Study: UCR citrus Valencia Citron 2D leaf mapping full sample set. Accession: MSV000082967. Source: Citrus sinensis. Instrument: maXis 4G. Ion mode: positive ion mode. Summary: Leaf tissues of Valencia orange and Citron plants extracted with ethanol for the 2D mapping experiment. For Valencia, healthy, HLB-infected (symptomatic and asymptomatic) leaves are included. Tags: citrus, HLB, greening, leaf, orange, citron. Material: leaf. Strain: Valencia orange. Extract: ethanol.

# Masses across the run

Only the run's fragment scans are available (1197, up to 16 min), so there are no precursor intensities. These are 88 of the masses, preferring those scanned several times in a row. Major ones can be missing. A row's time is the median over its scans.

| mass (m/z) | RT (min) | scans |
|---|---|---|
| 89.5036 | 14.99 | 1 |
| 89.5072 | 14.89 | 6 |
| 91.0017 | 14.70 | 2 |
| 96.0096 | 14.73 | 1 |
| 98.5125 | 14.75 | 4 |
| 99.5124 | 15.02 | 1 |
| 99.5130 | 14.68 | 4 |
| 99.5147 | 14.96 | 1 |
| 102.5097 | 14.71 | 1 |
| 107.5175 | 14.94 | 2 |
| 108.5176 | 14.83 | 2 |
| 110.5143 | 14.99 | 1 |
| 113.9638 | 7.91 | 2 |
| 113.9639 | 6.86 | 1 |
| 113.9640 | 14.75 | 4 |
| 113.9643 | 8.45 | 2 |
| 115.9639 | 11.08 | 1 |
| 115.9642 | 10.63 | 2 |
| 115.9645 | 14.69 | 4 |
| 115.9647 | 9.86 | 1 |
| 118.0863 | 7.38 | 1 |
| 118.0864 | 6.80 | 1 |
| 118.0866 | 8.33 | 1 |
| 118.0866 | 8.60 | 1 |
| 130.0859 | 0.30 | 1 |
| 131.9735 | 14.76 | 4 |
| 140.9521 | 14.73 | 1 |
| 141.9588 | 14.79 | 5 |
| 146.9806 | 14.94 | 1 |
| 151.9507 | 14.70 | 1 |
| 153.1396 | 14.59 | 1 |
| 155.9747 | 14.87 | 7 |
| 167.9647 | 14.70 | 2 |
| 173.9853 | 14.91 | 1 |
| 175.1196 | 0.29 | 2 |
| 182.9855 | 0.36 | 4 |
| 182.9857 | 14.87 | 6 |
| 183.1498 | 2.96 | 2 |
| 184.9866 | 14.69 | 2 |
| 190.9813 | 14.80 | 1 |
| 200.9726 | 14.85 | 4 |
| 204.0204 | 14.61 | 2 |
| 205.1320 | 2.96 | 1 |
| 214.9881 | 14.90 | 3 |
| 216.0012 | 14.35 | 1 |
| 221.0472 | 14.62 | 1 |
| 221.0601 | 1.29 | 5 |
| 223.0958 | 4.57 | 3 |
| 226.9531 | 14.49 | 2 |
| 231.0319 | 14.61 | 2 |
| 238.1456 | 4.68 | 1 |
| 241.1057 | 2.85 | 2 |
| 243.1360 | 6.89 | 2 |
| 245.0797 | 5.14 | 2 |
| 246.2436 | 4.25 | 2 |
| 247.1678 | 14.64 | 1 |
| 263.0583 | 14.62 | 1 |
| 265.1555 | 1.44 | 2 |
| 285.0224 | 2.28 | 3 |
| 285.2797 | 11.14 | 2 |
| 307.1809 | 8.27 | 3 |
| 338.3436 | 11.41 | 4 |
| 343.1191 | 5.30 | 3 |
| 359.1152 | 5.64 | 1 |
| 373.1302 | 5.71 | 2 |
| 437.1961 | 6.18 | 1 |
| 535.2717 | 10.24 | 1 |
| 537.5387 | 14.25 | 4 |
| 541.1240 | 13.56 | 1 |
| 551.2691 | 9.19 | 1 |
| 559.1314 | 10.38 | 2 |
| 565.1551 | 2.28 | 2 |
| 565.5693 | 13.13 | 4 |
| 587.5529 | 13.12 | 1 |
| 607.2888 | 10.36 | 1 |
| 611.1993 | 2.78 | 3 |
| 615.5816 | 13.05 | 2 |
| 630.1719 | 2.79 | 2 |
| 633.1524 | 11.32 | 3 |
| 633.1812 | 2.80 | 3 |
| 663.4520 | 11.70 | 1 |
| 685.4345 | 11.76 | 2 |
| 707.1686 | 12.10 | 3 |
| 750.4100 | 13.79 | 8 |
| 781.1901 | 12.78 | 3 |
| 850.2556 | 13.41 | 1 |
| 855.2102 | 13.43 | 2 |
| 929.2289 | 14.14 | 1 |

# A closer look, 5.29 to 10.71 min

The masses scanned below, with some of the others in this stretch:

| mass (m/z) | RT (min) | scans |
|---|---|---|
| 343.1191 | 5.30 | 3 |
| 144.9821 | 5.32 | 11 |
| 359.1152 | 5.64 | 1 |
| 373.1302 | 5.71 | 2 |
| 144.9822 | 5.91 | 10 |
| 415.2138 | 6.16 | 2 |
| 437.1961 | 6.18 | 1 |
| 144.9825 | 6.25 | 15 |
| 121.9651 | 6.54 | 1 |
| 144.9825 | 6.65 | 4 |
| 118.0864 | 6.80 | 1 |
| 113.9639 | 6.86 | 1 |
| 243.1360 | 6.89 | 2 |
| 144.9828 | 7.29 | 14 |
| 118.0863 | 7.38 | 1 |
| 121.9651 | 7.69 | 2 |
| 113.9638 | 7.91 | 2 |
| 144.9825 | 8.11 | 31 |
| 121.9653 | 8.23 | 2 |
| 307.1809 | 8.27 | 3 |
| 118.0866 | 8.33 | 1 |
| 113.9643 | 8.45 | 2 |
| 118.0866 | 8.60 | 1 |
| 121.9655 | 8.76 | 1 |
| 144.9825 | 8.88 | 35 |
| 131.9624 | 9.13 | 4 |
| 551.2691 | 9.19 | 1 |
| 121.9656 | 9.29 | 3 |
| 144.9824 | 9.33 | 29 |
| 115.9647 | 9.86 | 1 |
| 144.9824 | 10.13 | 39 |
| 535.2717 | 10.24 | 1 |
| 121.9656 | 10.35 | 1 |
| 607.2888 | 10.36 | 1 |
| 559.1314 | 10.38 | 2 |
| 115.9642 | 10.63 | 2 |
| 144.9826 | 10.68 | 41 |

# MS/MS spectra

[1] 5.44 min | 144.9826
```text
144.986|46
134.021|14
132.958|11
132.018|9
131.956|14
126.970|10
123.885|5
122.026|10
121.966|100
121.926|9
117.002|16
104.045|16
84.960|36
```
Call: Ion formula probably C5H2N2NaS+. This scan alone may not settle the call. Much of the strong signal is not assigned to this ion.

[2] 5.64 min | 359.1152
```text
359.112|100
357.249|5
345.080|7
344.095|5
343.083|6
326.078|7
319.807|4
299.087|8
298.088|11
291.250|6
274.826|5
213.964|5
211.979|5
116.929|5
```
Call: Composition C19H19O7+; not identified further. This scan alone may not settle the call.

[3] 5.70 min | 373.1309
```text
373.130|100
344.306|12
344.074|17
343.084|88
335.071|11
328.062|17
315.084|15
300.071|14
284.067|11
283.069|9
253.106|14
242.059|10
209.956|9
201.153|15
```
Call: Ion formula probably C20H21O7+.

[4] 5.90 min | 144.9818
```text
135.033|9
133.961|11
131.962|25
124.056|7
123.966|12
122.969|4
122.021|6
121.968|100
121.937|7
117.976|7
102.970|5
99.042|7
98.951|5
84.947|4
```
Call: Reads as inorganic or metal-containing ion. (p = 0.80)

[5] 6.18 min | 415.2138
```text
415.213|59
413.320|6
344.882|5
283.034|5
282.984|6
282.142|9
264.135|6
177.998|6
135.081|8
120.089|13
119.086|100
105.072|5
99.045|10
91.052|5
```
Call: Ion formula probably C24H31O6+. (p = 0.55).
Fragment ions: 415.213 = precursor | 119.086 = C9H11+ | 99.045 = C5H7O2+

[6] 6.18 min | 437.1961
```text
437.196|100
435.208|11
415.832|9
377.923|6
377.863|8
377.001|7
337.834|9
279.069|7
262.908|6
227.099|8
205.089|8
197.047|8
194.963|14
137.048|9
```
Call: Ion formula probably C24H30NaO6+. Another ion of the same compound would help confirm this.

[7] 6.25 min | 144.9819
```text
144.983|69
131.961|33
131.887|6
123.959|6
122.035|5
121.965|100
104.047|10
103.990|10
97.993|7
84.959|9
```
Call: Reads as inorganic or metal-containing ion. (p = 0.80)

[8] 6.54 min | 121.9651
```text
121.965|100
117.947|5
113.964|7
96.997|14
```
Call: Reads as inorganic or metal-containing ion. This scan alone may not settle the call. (p = 0.77)

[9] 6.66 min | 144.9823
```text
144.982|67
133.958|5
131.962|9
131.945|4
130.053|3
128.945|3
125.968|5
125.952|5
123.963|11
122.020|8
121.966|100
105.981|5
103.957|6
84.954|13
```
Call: Reads as inorganic or metal-containing ion. (p = 0.80)

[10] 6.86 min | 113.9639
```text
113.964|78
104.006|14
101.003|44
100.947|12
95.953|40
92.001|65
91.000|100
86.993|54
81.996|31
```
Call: Reads as inorganic or metal-containing ion. This scan alone may not settle the call. (p = 0.64)

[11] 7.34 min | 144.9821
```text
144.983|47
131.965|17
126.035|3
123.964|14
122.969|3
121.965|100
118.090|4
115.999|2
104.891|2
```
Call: Reads as inorganic or metal-containing ion. (p = 0.80)

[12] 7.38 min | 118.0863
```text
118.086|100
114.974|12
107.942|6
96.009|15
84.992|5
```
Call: Composition C5H12NO2+; not identified further.

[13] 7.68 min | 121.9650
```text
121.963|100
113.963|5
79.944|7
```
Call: Reads as inorganic or metal-containing ion. This scan alone may not settle the call. (p = 0.76)

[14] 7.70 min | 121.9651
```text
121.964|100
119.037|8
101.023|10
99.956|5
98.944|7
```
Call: Reads as inorganic or metal-containing ion. This scan alone may not settle the call. (p = 0.75)

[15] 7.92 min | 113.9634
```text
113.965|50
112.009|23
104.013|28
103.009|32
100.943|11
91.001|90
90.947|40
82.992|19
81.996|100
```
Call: Reads as inorganic or metal-containing ion. This scan alone may not settle the call. (p = 0.52)

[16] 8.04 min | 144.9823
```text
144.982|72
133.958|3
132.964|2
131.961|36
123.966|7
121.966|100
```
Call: Reads as inorganic or metal-containing ion. (p = 0.80)

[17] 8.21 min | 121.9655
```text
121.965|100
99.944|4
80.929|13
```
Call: Reads as inorganic or metal-containing ion. This scan alone may not settle the call. (p = 0.77)

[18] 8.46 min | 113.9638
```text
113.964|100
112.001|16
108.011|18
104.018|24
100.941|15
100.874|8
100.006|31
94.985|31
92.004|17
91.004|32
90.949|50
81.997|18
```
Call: Reads as inorganic or metal-containing ion. This scan alone may not settle the call. (p = 0.64)

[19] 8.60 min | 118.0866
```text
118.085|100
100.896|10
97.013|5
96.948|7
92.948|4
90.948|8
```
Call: Ion formula probably C5H12NO2+.

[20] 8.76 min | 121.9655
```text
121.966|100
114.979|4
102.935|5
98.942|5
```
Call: Reads as inorganic or metal-containing ion. This scan alone may not settle the call. (p = 0.77)

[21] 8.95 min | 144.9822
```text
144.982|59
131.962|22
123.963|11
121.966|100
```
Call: Reads as inorganic or metal-containing ion. (p = 0.80)

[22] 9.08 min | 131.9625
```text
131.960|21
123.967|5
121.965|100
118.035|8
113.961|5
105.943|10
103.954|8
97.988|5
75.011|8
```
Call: Reads as inorganic or metal-containing ion. This scan alone may not settle the call. (p = 0.78)

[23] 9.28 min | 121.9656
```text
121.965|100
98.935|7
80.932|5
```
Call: Reads as inorganic or metal-containing ion. This scan alone may not settle the call. (p = 0.76)

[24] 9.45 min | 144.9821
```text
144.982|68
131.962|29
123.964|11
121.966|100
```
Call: Reads as inorganic or metal-containing ion. (p = 0.80)

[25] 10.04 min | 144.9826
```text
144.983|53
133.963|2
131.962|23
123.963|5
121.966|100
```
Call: Ion formula probably C5H2N2NaS+. This scan alone may not settle the call. Much of the strong signal is not assigned to this ion.

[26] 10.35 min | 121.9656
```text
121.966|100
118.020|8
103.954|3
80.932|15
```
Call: Reads as inorganic or metal-containing ion. This scan alone may not settle the call. (p = 0.75)

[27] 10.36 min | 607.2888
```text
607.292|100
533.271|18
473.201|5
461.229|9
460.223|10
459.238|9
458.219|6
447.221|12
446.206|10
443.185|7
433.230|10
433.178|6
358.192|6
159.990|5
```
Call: Ion formula probably C36H39N4O5+. This scan alone may not settle the call. (p = 0.77).
Fragment ions: 607.292 = precursor | 473.201 = C35H25N2+ | 446.206 = C26H28N3O4+ | 433.178 = C30H25O3+ | 358.192 = C23H24N3O+
Candidates for C36H38N4O5 [M+H]+, with the chance of each: C=Cc1c(C)c2cc3[nH]c(c(C)c3C=C)c(=O)c3nc(cc4[nH]c(cc1[nH]2)c(C)c4CCC(=O)OC)C(CCC(=O)OC)=C3C 14% | C=Cc1c(C)c2cc3nc(cc4[nH]c(cc5nc(cc1[nH]2)C1(C)OC51C=C)c(C)c4CCC(=O)OC)C(CCC(=O)OC)=C3C 9% | C=CC1=C(C)C2=NC1=Cc1[nH]c(c(=C(C)O)c1C)=CC1=NC(=CC3=NC(=C2)C(C)=C3CCC(=O)OC)C(CCC(=O)OC)=C1C 5% | C=CC1=C(C)C2=NC1=CC1=NC(=CC3=NC(=Cc4[nH]c(c(=C(C)O)c4C)=C2)C(C)=C3CCC(=O)OC)C(CCC(=O)OC)=C1C 4% | none of these 68%

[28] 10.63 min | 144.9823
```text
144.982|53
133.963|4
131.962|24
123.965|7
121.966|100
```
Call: Reads as inorganic or metal-containing ion. (p = 0.80)

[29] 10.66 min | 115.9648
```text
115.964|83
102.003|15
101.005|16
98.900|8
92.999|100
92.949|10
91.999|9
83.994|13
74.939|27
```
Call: Reads as inorganic or metal-containing ion. This scan alone may not settle the call. (p = 0.61)

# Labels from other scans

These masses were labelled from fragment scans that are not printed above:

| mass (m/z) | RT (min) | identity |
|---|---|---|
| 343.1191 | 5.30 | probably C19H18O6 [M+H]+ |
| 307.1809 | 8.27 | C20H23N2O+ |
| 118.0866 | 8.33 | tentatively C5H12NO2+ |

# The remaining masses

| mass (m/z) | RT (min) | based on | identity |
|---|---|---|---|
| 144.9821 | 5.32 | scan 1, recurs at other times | tentatively C5H2N2NaS+ (the spectrum may be mixed) (perhaps background, or a peak's tail) |
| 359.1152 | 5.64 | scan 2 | probably C19H19O7+ |
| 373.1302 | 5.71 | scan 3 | tentatively C20H21O7+ |
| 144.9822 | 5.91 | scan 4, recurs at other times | probably an inorganic or metal-containing ion (perhaps background, or a peak's tail) |
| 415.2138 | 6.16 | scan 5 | tentatively C24H31O6+ |
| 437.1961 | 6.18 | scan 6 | tentatively C24H30NaO6+ |
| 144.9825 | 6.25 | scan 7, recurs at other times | probably an inorganic or metal-containing ion (perhaps background, or a peak's tail) |
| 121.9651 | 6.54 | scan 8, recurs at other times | probably an inorganic or metal-containing ion (perhaps background, or a peak's tail) |
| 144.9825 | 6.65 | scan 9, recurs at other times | probably an inorganic or metal-containing ion (perhaps background, or a peak's tail) |
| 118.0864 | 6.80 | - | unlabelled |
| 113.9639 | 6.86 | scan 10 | probably an inorganic or metal-containing ion |
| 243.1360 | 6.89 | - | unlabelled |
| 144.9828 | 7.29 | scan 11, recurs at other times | probably an inorganic or metal-containing ion (perhaps background, or a peak's tail) |
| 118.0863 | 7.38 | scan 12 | probably C5H12NO2+ |
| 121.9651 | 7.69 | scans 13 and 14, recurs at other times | probably an inorganic or metal-containing ion (perhaps background, or a peak's tail) |
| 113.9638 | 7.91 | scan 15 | probably an inorganic or metal-containing ion |
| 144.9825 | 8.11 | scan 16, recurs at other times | probably an inorganic or metal-containing ion (perhaps background, or a peak's tail) |
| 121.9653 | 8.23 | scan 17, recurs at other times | probably an inorganic or metal-containing ion (perhaps background, or a peak's tail) |
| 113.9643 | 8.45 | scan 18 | probably an inorganic or metal-containing ion |
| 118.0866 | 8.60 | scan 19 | tentatively C5H12NO2+ |
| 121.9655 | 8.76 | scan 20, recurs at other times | probably an inorganic or metal-containing ion (perhaps background, or a peak's tail) |
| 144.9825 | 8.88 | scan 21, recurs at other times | probably an inorganic or metal-containing ion (perhaps background, or a peak's tail) |
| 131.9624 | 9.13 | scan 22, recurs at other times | probably an inorganic or metal-containing ion (perhaps background, or a peak's tail) |
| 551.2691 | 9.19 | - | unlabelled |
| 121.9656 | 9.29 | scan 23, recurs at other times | probably an inorganic or metal-containing ion (perhaps background, or a peak's tail) |
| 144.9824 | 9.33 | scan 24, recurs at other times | probably an inorganic or metal-containing ion (perhaps background, or a peak's tail) |
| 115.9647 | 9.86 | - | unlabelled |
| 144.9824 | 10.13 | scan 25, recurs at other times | tentatively C5H2N2NaS+ (the spectrum may be mixed) (perhaps background, or a peak's tail) |
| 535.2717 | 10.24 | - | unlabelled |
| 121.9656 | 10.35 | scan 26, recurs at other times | probably an inorganic or metal-containing ion (perhaps background, or a peak's tail) |
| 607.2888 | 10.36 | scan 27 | tentatively C36H39N4O5+ |
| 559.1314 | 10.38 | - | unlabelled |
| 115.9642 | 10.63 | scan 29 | probably an inorganic or metal-containing ion |
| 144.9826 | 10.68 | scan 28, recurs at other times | probably an inorganic or metal-containing ion (perhaps background, or a peak's tail) |